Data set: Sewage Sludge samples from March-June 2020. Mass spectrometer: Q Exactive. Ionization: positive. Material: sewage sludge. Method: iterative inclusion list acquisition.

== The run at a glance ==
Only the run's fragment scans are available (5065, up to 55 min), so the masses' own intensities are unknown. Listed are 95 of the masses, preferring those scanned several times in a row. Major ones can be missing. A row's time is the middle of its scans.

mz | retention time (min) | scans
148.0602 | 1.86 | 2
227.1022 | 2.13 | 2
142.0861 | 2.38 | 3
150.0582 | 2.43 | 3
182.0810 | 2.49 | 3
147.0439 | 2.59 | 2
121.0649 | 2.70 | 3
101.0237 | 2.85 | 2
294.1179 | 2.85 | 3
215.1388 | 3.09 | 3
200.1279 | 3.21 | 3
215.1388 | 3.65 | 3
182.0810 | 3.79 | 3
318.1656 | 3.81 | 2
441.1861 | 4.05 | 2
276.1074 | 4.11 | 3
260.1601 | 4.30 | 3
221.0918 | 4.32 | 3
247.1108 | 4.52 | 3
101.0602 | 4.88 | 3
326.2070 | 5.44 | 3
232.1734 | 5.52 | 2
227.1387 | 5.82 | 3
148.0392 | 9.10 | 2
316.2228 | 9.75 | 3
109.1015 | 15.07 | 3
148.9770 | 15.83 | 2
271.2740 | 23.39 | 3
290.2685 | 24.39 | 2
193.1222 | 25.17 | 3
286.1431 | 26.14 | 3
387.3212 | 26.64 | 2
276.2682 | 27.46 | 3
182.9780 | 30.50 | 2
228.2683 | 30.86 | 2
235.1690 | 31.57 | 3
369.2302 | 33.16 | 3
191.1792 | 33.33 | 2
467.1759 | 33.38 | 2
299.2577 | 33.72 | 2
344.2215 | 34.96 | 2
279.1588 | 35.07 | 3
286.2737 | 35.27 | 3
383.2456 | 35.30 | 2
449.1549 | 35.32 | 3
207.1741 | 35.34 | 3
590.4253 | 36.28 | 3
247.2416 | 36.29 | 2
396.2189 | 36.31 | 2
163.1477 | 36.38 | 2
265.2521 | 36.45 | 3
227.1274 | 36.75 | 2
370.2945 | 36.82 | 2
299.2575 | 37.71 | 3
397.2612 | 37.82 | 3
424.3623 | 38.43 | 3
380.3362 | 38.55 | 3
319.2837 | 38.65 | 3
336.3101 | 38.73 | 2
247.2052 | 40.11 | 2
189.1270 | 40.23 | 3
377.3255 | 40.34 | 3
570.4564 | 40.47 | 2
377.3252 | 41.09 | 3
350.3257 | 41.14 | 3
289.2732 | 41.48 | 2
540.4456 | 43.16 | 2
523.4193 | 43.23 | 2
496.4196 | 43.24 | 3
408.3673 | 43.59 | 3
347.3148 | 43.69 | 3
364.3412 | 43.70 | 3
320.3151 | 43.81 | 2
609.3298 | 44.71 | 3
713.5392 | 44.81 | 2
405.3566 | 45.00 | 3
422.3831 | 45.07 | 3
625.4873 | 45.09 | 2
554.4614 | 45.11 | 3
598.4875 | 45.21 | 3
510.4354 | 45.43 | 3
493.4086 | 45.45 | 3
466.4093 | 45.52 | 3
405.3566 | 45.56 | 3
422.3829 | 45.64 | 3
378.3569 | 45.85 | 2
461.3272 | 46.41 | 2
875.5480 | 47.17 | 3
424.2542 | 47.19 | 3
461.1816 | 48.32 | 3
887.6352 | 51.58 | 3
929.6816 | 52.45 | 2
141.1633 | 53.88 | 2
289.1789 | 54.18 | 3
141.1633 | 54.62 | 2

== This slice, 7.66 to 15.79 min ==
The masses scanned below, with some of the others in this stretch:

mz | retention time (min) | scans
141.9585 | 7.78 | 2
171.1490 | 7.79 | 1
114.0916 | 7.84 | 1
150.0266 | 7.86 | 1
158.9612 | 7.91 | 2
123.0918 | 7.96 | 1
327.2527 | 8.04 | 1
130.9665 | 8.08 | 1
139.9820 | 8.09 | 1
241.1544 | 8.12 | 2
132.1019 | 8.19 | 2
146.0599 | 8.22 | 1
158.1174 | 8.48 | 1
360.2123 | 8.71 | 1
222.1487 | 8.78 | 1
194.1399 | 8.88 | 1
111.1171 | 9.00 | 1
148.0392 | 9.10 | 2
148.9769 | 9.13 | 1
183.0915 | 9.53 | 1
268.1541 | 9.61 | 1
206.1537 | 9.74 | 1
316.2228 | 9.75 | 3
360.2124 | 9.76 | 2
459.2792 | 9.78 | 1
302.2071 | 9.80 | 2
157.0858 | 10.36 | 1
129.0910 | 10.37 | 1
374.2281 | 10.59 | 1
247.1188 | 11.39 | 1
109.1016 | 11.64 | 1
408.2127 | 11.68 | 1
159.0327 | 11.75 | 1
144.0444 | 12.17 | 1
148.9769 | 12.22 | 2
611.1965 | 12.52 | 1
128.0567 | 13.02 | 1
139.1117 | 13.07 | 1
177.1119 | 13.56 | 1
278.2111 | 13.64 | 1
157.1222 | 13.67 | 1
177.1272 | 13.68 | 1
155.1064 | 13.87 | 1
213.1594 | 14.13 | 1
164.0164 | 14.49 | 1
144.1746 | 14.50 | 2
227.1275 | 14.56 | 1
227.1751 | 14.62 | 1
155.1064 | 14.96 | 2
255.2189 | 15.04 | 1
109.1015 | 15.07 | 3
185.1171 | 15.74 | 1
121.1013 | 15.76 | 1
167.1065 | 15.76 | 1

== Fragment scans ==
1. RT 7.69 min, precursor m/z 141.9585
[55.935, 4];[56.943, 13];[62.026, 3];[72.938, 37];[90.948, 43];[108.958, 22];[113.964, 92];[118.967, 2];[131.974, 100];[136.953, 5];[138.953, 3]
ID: Reads as inorganic or metal-containing ion. (p = 0.80)

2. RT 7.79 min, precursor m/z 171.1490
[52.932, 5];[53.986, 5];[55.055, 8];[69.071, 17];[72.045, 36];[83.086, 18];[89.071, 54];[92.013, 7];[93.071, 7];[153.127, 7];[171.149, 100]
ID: [M+H]+ of C9H18N2O; best candidate, uncertain: 3-Cyclohexyl-1,1-dimethylurea, CN(C)C(=O)NC1CCCCC1. (p = 0.60).
Possible structures for C9H18N2O [M+H]+ (probability):
3-Cyclohexyl-1,1-dimethylurea, CN(C)C(=O)NC1CCCCC1: 0.60
none of these: 0.40
Annotated peaks:
m/z 55.055 C4H7+
m/z 69.071 C5H9+
m/z 72.045 C3H6NO+ loss of C6H13N
m/z 83.086 C6H11+ loss of C3H8N2O
m/z 89.071 C3H9N2O+ loss of C6H10
m/z 93.071 C7H9+
m/z 171.149 C9H19N2O+ precursor

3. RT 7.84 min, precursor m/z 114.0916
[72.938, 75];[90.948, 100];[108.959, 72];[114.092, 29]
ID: Ion formula probably C6H12NO+. Some main peaks are unassigned, so the spectrum may be mixed.

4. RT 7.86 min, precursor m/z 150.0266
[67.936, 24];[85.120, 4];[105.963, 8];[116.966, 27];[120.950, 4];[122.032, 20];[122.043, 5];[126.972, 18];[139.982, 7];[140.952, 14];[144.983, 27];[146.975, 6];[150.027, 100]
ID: Reads as inorganic or metal-containing ion. (p = 0.80)

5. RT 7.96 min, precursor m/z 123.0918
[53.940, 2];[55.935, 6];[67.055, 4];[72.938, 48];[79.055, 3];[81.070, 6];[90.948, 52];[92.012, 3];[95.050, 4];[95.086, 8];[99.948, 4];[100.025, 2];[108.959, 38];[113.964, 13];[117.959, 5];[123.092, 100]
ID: Ion formula probably C7H11N2+. This spectrum alone may not be enough to confirm it. Some main peaks are unassigned, so the spectrum may be mixed.

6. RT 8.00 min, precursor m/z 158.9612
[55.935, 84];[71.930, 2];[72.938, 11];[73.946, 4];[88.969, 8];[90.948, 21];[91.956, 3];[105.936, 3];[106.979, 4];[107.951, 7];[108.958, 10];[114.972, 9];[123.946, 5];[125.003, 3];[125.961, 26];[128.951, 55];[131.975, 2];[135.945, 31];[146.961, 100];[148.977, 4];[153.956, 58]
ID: Reads as inorganic or metal-containing ion. (p = 0.80)

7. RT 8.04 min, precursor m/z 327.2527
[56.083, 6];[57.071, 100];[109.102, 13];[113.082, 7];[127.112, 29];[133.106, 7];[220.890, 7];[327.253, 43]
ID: Ion formula probably C19H35O4+.
Annotated peaks:
m/z 57.071 C4H9+
m/z 109.102 C8H13+
m/z 127.112 C8H15O+
m/z 327.253 C19H35O4+ precursor

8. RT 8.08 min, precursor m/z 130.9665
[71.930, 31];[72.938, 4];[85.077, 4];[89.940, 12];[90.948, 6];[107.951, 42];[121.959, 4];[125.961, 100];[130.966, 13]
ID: Reads as inorganic or metal-containing ion. (p = 0.80)

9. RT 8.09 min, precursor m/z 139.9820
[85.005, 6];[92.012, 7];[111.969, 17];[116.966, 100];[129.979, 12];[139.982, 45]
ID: Reads as inorganic or metal-containing ion. (p = 0.65)

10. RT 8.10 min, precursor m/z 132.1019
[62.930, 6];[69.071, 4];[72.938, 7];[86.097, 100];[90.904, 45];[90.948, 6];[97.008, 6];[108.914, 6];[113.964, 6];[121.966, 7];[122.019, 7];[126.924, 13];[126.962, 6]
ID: Tentatively Leucine, CC(C)CC(N)C(=O)O or a related isomer (C6H13NO2, [M+H]+). (p = 0.56).
Annotated peaks:
m/z 69.071 C5H9+ loss of CH5NO2
m/z 86.097 C5H12N+ loss of CH2O2

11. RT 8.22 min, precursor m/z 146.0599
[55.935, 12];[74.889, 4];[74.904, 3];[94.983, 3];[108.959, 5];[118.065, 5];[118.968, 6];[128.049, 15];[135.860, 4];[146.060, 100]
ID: Ion formula C9H8NO+; adduct and structure open.

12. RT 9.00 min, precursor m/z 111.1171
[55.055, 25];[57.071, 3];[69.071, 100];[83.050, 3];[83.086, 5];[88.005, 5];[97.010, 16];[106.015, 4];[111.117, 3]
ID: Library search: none. No formula scored well. Mass differences fit C3H6 to 69.071, C4H8 to 55.055.

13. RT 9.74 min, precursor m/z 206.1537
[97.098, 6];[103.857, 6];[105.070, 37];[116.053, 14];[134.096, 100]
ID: C13H20NO+; most likely C13H19NO as [M+H]+. No structure assigned. (p = 0.98).
Possible structures for C13H19NO [M+H]+ (probability):
1-(2-phenylethylamino)pentan-3-one, CCC(=O)CCNCCc1ccccc1: 0.11
none of these: 0.89
Annotated peaks:
m/z 105.070 C8H9+
m/z 134.096 C9H12N+ loss of C4H8O

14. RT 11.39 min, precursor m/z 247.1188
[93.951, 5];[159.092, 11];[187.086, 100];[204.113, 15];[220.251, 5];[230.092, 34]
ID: C12H15N4O2+; most likely C12H14N4O2 as [M+H]+. No structure assigned. (p = 0.99).
Annotated peaks:
m/z 159.092 C10H11N2+ loss of C2H4N2O2
m/z 187.086 C11H11N2O+ loss of CH4N2O
m/z 230.092 C12H12N3O2+ loss of NH3

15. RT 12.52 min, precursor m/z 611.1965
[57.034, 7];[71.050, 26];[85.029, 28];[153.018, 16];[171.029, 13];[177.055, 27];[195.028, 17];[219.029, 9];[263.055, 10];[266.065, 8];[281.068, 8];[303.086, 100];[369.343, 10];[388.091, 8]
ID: Ion formula C28H35O15+; adduct and structure open.

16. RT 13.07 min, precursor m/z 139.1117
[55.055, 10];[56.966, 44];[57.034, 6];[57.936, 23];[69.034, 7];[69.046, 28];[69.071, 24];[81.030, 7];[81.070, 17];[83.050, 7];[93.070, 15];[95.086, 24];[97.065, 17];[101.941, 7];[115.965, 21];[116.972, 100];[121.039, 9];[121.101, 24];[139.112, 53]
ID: Ion formula C9H15O+; adduct and structure open.

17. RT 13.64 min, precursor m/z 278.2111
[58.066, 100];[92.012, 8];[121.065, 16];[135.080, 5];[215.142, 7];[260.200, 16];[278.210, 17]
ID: Best structure, with high confidence: Venlafaxine, COc1ccc(C(CN(C)C)C2(O)CCCCC2)cc1 (C17H27NO2, [M+H]+). (p = 0.93).
Possible structures for C17H27NO2 [M+H]+ (probability):
Venlafaxine, COc1ccc(C(CN(C)C)C2(O)CCCCC2)cc1: 0.93
none of these: 0.07
Annotated peaks:
m/z 58.066 C3H8N+ dimethyliminium
m/z 121.065 C8H9O+
m/z 135.080 C9H11O+
m/z 278.210 C17H28NO2+ precursor

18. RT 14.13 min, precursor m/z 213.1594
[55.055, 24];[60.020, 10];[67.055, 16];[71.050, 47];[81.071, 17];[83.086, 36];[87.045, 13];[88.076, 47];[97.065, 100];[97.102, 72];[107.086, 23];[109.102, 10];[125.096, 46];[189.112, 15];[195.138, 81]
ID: Ion formula C11H21N2O2+; adduct and structure open. (p = 0.93).
Annotated peaks:
m/z 55.055 C4H7+
m/z 67.055 C5H7+
m/z 71.050 C4H7O+
m/z 81.071 C6H9+
m/z 83.086 C6H11+
m/z 87.045 C4H7O2+
m/z 88.076 C4H10NO+
m/z 97.065 C6H9O+
m/z 97.102 C7H13+
m/z 107.086 C8H11+
m/z 109.102 C8H13+
m/z 125.096 C8H13O+ loss of C3H8N2O

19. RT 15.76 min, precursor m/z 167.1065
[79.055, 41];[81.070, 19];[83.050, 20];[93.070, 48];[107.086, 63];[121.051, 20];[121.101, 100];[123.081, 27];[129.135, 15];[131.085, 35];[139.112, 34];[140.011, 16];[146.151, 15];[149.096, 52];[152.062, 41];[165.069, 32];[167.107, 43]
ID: Ion formula C10H15O2+; adduct and structure open. (p = 1.00).
Annotated peaks:
m/z 79.055 C6H7+ loss of C4H8O2
m/z 81.070 C6H9+ loss of C4H6O2
m/z 83.050 C5H7O+ loss of C5H8O
m/z 93.070 C7H9+ loss of C3H6O2
m/z 107.086 C8H11+ loss of C2H4O2
m/z 121.101 C9H13+ loss of CH2O2
m/z 123.081 C8H11O+ loss of C2H4O
m/z 131.085 C10H11+ loss of 2 H2O
m/z 139.112 C9H15O+ loss of CO
m/z 149.096 C10H13O+ loss of H2O
m/z 167.107 C10H15O2+ precursor

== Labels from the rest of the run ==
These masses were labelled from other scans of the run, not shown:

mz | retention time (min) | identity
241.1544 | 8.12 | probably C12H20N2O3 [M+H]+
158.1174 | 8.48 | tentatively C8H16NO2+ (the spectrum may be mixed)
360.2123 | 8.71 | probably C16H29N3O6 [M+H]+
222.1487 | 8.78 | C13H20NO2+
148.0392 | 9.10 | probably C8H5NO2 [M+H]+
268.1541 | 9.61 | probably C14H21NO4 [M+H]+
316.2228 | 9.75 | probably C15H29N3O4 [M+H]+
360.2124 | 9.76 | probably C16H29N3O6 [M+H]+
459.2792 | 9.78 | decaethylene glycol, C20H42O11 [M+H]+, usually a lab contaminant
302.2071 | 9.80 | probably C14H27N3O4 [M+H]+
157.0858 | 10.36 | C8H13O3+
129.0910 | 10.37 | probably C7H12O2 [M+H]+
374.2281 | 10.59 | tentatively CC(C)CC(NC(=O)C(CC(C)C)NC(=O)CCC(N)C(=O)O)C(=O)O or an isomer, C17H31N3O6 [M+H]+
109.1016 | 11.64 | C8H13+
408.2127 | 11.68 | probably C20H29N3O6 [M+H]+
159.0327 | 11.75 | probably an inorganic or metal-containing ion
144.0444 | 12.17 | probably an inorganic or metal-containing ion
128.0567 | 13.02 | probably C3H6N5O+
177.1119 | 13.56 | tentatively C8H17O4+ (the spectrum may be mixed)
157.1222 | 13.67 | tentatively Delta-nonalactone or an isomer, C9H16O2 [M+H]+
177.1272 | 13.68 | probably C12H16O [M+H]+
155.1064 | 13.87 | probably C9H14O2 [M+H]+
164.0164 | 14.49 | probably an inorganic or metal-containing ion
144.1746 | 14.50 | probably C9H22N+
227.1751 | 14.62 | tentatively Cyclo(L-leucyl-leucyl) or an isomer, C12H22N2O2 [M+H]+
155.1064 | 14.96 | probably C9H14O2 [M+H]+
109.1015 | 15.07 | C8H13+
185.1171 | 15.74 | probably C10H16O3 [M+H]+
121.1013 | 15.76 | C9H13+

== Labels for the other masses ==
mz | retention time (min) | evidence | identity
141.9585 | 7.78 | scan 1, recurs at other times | probably an inorganic or metal-containing ion (perhaps background, or a peak's tail)
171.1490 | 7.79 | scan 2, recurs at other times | tentatively 3-Cyclohexyl-1,1-dimethylurea, C9H18N2O [M+H]+ (perhaps background, or a peak's tail)
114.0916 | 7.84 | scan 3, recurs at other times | tentatively C6H12NO+ (the spectrum may be mixed) (perhaps background, or a peak's tail)
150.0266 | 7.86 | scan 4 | probably an inorganic or metal-containing ion
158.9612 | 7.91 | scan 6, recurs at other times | probably an inorganic or metal-containing ion (perhaps background, or a peak's tail)
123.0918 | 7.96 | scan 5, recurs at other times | tentatively C7H11N2+ (the spectrum may be mixed) (perhaps background, or a peak's tail)
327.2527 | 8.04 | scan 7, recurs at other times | tentatively C19H35O4+ (perhaps background, or a peak's tail)
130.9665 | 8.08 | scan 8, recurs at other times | probably an inorganic or metal-containing ion (perhaps background, or a peak's tail)
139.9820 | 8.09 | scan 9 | probably an inorganic or metal-containing ion
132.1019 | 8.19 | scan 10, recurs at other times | tentatively Leucine or an isomer, C6H13NO2 [M+H]+ (perhaps background, or a peak's tail)
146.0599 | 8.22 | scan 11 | probably C9H8NO+
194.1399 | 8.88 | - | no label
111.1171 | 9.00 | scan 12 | no label
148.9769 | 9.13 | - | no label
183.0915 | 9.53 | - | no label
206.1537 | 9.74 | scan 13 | probably C13H19NO [M+H]+
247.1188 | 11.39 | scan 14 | probably C12H14N4O2 [M+H]+
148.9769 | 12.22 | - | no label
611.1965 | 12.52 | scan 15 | probably C28H35O15+
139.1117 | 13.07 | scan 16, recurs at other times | probably C9H15O+ (perhaps background, or a peak's tail)
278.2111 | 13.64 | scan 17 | Venlafaxine, C17H27NO2 [M+H]+
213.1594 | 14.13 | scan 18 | C11H21N2O2+
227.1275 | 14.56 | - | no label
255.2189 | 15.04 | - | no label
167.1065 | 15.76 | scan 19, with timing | probably [M+H-H2O]+ of the molecule that gives 185.1171 (C10H16O3)

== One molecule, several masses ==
- At 15.74 min, 2 masses probably come from one molecule, C10H16O3: 185.1171 [M+H]+ and 167.1065 [M+H-H2O]+.